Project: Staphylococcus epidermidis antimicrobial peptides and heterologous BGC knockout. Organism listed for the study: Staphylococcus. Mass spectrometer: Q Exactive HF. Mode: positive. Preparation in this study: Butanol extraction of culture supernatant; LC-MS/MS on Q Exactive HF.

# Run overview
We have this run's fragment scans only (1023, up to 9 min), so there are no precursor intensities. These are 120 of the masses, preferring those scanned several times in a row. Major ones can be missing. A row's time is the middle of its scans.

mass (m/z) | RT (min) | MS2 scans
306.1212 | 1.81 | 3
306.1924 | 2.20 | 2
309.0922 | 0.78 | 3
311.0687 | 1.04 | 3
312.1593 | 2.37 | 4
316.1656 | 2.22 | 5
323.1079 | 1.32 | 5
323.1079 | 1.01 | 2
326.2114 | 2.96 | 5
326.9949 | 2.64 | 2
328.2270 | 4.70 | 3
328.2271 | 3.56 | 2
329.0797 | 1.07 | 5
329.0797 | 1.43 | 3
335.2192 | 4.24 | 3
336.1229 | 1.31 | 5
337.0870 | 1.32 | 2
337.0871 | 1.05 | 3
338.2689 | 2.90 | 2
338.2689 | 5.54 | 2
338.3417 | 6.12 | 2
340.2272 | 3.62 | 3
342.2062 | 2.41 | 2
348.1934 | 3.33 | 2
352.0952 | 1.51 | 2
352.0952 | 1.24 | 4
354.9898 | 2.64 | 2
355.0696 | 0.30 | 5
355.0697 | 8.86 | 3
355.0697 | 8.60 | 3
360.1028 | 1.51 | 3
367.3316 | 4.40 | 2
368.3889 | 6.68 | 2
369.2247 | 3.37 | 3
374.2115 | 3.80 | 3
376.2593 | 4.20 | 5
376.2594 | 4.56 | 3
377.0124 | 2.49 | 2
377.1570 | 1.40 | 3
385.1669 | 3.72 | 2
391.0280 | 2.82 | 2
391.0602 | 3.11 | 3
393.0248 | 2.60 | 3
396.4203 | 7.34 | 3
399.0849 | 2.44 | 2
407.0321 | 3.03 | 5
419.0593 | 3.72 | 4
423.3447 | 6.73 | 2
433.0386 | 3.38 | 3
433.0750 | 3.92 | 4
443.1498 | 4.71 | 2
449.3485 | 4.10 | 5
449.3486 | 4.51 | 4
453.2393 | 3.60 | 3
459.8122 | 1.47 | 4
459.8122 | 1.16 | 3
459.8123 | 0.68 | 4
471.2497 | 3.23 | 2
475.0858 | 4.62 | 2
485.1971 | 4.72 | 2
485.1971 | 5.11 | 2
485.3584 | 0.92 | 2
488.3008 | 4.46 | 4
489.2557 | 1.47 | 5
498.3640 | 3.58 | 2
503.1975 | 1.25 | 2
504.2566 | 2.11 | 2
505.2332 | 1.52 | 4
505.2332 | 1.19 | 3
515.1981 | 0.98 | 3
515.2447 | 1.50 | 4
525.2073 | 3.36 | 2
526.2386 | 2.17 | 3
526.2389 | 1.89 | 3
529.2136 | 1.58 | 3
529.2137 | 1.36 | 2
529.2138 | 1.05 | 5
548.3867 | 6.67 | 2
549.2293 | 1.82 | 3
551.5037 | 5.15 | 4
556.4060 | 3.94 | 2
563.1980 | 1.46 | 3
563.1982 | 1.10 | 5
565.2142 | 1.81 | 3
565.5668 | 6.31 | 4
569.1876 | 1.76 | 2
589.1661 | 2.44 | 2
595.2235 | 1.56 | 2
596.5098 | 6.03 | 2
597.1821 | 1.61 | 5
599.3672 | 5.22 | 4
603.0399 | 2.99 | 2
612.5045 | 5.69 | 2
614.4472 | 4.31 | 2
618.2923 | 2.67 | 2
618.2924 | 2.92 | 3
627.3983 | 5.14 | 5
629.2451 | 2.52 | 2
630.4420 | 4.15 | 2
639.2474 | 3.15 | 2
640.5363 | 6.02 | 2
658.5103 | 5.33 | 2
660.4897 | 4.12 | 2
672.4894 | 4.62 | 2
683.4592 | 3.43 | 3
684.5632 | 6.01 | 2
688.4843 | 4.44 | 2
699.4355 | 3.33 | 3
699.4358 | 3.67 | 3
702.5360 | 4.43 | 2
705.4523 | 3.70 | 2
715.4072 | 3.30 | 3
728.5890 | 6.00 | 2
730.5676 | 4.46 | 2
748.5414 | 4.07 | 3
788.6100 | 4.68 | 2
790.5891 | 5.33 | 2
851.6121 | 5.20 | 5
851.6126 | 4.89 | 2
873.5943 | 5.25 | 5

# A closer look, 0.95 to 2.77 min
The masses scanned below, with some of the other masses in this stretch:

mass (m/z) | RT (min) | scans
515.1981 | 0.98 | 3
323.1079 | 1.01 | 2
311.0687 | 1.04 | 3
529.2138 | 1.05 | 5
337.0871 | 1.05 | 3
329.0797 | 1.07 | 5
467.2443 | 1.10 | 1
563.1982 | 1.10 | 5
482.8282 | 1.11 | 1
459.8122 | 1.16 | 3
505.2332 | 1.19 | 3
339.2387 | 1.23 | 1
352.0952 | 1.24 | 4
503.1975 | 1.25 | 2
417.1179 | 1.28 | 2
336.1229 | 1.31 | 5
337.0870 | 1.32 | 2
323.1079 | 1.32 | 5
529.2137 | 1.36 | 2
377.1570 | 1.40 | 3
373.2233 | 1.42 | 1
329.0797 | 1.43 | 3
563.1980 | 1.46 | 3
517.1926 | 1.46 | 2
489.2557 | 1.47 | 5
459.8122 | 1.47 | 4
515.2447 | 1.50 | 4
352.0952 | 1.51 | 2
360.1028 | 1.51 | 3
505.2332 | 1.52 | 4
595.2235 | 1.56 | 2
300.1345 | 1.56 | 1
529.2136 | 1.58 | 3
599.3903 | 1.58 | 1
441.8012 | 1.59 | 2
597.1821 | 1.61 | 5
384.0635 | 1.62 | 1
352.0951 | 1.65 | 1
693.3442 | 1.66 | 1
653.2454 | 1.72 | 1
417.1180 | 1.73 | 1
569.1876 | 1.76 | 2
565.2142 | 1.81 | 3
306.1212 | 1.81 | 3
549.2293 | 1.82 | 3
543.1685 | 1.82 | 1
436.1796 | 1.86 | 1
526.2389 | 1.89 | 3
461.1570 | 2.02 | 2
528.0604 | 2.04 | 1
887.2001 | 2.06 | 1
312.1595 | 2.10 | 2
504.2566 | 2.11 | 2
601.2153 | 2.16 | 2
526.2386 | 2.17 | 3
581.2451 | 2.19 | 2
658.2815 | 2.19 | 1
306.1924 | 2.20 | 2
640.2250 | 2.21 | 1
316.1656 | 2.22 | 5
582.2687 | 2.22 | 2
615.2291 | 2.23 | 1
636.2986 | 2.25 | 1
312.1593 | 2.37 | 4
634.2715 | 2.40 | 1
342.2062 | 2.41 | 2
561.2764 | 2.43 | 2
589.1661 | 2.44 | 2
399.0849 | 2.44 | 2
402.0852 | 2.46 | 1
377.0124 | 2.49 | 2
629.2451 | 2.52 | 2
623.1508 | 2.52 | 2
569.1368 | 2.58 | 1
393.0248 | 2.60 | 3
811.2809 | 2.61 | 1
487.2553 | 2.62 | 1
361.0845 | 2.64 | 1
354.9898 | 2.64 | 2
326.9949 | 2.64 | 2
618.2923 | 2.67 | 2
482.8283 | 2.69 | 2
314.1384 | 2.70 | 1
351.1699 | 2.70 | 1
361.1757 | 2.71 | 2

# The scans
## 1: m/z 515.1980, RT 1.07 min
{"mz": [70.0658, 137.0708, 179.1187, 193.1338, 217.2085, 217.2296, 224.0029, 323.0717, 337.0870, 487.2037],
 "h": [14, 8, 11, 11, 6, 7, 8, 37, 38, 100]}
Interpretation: Precursor loses CO to 487.2037. Low-mass fragments fit 137.0708 C7H9N2O+. No formula scored well. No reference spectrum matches.

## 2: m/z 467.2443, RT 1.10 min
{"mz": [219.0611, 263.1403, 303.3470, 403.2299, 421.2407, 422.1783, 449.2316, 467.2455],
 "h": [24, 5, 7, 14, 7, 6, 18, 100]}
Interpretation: Precursor loses CH2O2 to 421.2407, CH2O2 + H2O to 403.2299. No formula scored well. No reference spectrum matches.

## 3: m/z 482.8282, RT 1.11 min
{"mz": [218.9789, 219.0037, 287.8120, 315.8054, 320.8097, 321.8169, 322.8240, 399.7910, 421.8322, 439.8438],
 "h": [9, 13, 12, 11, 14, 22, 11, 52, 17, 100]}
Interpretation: Reads as inorganic or metal-containing ion. Confidence 0.80.

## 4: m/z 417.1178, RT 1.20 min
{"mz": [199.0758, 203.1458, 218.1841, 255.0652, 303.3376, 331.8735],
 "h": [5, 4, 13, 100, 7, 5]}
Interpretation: Precursor loses C6H10O5 to 255.0652. Ion formula C21H21O9+; adduct and structure open. This scan alone may not settle the call. Confidence 0.98.
Candidates for C21H20O9 [M+H]+, with the chance of each:
  Daidzin, O=c1c(-c2ccc(O)cc2)coc2cc(OC3OC(CO)C(O)C(O)C3O)ccc12: 0.23
  Toringin, O=c1cc(-c2ccccc2)oc2cc(O)cc(OC3OC(CO)C(O)C(O)C3O)c12: 0.03
  O=c1cc(-c2ccccc2)oc2cc(OC3OC(CO)C(O)C(O)C3O)cc(O)c12: 0.03
  other: 0.71

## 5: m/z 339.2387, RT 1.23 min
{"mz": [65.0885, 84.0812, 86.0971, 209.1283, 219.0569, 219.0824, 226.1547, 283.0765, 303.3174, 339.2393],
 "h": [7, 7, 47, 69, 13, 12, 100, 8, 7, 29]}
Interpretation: C17H31N4O3+; most likely C17H30N4O3 as [M+H]+. No structure assigned. Confidence 0.71.

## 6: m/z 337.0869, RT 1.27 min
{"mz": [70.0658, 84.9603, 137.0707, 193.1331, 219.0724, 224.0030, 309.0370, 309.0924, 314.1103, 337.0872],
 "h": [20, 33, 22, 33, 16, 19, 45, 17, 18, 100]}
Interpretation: Reads as metal adduct ion. Confidence 0.53.

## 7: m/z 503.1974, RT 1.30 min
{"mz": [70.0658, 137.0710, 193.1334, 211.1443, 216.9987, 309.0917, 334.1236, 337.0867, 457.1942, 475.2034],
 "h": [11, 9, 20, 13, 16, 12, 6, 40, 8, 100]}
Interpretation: Precursor loses CO to 475.2034. Low-mass fragments fit 137.0710 C7H9N2O+, 70.0658 C4H8N+. No formula scored well. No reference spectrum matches.

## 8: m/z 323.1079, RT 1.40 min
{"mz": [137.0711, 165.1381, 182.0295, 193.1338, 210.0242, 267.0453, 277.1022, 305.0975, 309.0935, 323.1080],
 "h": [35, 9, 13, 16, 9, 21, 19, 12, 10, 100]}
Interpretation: Precursor loses H2O to 305.0975, CH2O2 to 277.1022, C4H8 to 267.0453. Low-mass fragments fit 137.0711 C7H9N2O+. No formula scored well. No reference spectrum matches.

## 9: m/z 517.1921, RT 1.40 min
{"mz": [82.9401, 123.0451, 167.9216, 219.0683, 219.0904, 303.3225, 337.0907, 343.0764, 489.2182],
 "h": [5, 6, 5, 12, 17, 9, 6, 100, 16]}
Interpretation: Tentative formulas, best first: C27H34ClN2O4S+ 0.09. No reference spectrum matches.

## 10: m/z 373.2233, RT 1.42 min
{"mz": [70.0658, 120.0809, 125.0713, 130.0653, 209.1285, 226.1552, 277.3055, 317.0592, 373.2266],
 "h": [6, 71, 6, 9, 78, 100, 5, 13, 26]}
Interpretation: C20H29N4O3+; most likely C20H28N4O3 as [M+H]+. No structure assigned. Confidence 0.84. Class: Carboxylic acids and derivatives.

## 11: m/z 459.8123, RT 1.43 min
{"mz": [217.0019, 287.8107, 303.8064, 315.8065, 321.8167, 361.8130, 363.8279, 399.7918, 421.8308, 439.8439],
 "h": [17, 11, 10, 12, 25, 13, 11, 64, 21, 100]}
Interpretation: Reads as inorganic or metal-containing ion. Confidence 0.80.

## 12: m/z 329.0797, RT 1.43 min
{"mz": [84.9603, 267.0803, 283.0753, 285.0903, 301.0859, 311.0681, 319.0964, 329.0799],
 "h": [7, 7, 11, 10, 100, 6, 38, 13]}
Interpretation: Precursor loses CO to 301.0859, CH2O2 to 283.0753. No formula scored well. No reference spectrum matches.

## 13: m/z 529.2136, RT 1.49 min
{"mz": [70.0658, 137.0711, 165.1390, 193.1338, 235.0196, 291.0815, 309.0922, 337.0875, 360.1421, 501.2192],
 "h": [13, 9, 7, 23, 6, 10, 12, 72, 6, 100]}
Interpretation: Precursor loses CO to 501.2192. Low-mass fragments fit 165.1390 C10H17N2+, 137.0711 C7H9N2O+, 70.0658 C4H8N+. No formula scored well. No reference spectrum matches.

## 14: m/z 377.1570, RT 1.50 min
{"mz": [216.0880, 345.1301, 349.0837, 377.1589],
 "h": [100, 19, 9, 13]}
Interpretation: [M+H]+ of C16H20N6O5, probably COC(=O)NC(CCc1c(C)nc2n(C)c3nc[nH]c3c(=O)n12)C(=O)OC. Confidence 0.74.
Candidates for C16H20N6O5 [M+H]+, with the chance of each:
  COC(=O)NC(CCc1c(C)nc2n(C)c3nc[nH]c3c(=O)n12)C(=O)OC: 0.74
  other: 0.26

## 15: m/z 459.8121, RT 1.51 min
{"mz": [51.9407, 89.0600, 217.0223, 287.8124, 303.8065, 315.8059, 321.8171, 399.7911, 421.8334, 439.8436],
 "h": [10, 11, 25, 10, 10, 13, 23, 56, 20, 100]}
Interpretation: Reads as inorganic or metal-containing ion. Confidence 0.80.

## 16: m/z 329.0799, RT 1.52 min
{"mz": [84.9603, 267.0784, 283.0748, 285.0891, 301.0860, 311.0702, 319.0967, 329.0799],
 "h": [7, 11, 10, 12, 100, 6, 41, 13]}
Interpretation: Precursor loses CO to 301.0860, CH2O2 to 283.0748. No formula scored well. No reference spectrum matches.

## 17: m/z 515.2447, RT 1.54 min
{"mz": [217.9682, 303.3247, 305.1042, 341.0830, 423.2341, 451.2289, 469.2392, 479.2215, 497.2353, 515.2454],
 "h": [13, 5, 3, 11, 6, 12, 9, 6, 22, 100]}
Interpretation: Precursor loses H2O to 497.2353, CH2O2 + H2O to 451.2289. No formula scored well. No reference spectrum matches.

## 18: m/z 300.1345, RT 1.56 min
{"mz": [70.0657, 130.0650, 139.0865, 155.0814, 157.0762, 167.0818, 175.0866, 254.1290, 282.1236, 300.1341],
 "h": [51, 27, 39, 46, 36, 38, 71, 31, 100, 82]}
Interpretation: Precursor loses H2O to 282.1236, CH2O2 to 254.1290. [M+H]+ of C16H17N3O3; a weak lead is O=C1C2CC3(O)c4ccccc4NC3N2C(=O)C2CCCN12 or something close to it. Confidence 0.53. Class: Indoles and derivatives.

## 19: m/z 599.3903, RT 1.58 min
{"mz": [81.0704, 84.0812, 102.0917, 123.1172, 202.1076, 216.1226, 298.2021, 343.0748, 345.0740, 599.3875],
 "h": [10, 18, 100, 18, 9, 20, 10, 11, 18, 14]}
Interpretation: Low-mass fragments fit 123.1172 C9H15+, 102.0917 C5H12NO+, 84.0812 C5H10N+, 81.0704 C6H9+. Tentative formulas, best first: C31H55N2O9+ 0.41. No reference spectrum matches.

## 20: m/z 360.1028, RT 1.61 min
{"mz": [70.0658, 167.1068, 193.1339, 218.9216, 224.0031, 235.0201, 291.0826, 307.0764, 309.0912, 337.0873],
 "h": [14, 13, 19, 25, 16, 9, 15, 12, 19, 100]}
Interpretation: Low-mass fragments fit 70.0658 C4H8N+. No formula scored well. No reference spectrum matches.

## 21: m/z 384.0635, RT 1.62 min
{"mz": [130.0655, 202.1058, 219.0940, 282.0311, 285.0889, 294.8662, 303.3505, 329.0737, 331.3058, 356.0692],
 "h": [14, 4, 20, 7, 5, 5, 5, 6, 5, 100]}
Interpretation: Precursor loses CO to 356.0692. Low-mass fragments fit 130.0655 C9H8N+. No formula scored well. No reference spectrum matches.

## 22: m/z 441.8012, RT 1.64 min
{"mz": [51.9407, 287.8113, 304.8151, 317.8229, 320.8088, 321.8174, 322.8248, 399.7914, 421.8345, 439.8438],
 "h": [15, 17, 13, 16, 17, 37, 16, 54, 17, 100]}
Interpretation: Reads as inorganic or metal-containing ion. Confidence 0.80.

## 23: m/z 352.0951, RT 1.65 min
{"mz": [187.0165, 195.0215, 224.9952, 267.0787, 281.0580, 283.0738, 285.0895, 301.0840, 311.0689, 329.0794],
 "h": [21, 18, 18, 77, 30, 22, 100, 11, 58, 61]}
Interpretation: Likely iron adduct ion: FeC14H22N3O4+. Confidence 0.89.

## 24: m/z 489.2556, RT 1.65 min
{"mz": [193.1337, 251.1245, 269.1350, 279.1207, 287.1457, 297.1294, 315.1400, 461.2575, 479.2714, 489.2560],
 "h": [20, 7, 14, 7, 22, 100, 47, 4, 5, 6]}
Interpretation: Tentative formulas, best first: C21H37N4O9+ 0.21. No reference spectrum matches.

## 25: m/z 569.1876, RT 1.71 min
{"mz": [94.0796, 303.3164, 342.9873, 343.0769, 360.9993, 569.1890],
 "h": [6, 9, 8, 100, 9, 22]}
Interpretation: No formula scored well. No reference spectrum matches.

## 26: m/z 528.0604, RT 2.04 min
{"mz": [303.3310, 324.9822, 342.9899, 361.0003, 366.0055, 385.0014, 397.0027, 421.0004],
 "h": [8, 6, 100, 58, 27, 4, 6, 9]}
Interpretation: No formula scored well. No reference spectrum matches.

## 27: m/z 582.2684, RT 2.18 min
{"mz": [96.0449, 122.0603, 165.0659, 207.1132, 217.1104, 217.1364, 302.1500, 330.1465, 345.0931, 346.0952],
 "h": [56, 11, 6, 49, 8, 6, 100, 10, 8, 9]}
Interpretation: Low-mass fragments fit 165.0659 C8H9N2O2+, 122.0603 C7H8NO+, 96.0449 C5H6NO+. No formula scored well. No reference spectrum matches.

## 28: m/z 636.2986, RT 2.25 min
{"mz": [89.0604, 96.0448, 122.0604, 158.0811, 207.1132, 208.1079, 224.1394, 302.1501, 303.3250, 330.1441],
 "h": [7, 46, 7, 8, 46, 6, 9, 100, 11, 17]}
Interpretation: Low-mass fragments fit 122.0604 C7H8NO+, 96.0448 C5H6NO+, 89.0604 C4H9O2+. No formula scored well. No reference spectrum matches.

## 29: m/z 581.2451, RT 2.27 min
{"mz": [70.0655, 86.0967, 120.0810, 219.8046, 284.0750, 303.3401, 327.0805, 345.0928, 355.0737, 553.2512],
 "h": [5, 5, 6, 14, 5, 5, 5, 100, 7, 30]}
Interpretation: Precursor loses CO to 553.2512. Low-mass fragments fit 120.0810 C8H10N+. No formula scored well. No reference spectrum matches.

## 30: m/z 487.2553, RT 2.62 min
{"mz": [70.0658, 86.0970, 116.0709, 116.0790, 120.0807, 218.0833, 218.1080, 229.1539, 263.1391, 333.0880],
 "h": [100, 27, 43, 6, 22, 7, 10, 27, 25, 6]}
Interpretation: Tentative composition C25H35N4O6+. Confidence 0.66.
Candidates for C25H34N4O6 [M+H]+, with the chance of each:
  CC(C)CC(NC(=O)C(Cc1ccccc1)NC(=O)C1CCC(=O)N1)C(=O)N1CCCC1C(=O)O (in silico): 0.14
  other: 0.86

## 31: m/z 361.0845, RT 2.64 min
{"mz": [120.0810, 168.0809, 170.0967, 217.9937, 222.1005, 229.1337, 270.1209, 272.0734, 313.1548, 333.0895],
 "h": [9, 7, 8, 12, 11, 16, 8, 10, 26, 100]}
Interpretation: Precursor loses CO to 333.0895. Low-mass fragments fit 170.0967 C12H12N+, 120.0810 C8H10N+. No formula scored well. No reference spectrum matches.

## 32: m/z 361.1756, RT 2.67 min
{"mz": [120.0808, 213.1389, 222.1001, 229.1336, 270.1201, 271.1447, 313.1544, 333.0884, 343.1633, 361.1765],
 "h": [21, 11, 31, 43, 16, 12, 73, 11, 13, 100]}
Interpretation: Precursor loses C5H8O4 to 229.1336. Tentative composition C19H25N2O5+.

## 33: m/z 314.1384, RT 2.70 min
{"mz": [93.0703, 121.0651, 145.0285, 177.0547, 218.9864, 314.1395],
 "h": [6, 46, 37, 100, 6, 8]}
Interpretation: C18H19NO4, seen as [M+H]+. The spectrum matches feruloyltyramine, COc1cc(C=CC(=O)NCCc2ccc(O)cc2)ccc1O (MSI level 2). (Benzenoids > Phenols)

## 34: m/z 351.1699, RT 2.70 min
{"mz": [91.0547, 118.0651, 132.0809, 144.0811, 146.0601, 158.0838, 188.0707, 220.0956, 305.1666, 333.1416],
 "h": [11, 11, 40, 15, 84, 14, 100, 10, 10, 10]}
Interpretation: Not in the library, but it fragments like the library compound (O=C(O)C(Cc1c[nH]c2ccccc12)Nc1ccc(O)cc1) offset by +54.0470 = +C4H6. Likely C21H22N2O3, observed as [M+H]+. Treat the relationship as a lead only.

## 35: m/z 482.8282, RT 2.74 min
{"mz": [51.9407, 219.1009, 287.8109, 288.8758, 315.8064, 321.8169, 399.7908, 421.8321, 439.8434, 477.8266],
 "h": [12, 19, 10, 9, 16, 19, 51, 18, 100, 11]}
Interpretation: Reads as inorganic or metal-containing ion. Confidence 0.80.

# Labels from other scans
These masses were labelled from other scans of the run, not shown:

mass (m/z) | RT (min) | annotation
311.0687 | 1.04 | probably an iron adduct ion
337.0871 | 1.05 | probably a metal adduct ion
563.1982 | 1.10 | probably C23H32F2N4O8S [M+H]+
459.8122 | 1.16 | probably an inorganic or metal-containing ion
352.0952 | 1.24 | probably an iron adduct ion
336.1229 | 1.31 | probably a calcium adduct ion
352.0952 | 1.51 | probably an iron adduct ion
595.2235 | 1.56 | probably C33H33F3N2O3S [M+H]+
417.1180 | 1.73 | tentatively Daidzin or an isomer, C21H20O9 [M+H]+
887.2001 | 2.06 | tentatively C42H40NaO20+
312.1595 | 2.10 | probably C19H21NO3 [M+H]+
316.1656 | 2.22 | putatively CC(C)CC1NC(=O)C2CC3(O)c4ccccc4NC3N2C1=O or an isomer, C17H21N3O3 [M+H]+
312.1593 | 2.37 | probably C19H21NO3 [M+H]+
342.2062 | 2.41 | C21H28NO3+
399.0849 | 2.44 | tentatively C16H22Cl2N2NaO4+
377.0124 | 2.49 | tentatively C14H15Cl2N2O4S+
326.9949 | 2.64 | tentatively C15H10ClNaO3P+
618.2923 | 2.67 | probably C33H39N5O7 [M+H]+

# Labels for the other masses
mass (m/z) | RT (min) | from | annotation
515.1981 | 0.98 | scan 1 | unassigned
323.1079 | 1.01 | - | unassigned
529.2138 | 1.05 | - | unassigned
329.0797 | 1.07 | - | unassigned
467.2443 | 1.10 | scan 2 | unassigned
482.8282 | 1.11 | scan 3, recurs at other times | probably an inorganic or metal-containing ion (perhaps background, or a peak's tail)
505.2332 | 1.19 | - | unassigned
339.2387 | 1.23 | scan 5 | probably C17H30N4O3 [M+H]+
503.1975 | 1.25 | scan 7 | unassigned
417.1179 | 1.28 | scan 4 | probably C21H21O9+
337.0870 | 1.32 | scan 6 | probably a metal adduct ion
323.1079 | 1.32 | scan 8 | unassigned
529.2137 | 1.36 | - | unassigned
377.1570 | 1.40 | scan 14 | likely COC(=O)NC(CCc1c(C)nc2n(C)c3nc[nH]c3c(=O)n12)C(=O)OC, C16H20N6O5 [M+H]+
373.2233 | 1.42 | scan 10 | probably C20H28N4O3 [M+H]+
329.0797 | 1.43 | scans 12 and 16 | unassigned
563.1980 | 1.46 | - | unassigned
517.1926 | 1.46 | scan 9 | unassigned
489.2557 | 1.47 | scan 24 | unassigned
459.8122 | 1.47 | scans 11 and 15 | probably an inorganic or metal-containing ion
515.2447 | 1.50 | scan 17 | unassigned
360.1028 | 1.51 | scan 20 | unassigned
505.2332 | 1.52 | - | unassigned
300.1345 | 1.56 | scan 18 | tentatively O=C1C2CC3(O)c4ccccc4NC3N2C(=O)C2CCCN12 or an isomer, C16H17N3O3 [M+H]+
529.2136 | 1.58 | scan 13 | unassigned
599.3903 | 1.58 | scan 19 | unassigned
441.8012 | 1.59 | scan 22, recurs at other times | probably an inorganic or metal-containing ion (perhaps background, or a peak's tail)
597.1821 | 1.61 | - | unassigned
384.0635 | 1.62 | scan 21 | unassigned
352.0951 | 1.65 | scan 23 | probably an iron adduct ion
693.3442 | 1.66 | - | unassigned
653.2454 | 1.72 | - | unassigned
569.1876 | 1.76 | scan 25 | unassigned
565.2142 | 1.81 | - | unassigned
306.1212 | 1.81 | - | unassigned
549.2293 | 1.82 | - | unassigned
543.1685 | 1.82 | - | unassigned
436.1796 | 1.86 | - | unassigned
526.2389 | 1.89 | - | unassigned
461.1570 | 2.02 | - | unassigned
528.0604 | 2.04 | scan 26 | unassigned
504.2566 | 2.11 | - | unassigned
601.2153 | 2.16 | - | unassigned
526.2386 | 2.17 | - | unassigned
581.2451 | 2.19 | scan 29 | unassigned
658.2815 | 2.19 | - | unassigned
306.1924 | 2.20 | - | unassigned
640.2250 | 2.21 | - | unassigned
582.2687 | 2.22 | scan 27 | unassigned
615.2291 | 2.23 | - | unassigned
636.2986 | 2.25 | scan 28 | unassigned
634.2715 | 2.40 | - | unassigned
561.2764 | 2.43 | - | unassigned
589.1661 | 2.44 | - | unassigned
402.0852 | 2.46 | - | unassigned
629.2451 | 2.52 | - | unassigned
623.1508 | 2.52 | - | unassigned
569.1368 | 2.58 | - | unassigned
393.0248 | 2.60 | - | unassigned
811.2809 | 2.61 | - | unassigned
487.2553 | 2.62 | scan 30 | tentatively C25H35N4O6+
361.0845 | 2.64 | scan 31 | unassigned
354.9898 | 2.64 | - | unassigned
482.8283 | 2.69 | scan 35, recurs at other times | probably an inorganic or metal-containing ion (perhaps background, or a peak's tail)
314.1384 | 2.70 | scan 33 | putatively feruloyltyramine, C18H19NO4 [M+H]+
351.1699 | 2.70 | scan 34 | probably C21H22N2O3 [M+H]+
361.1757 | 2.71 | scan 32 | tentatively C19H25N2O5+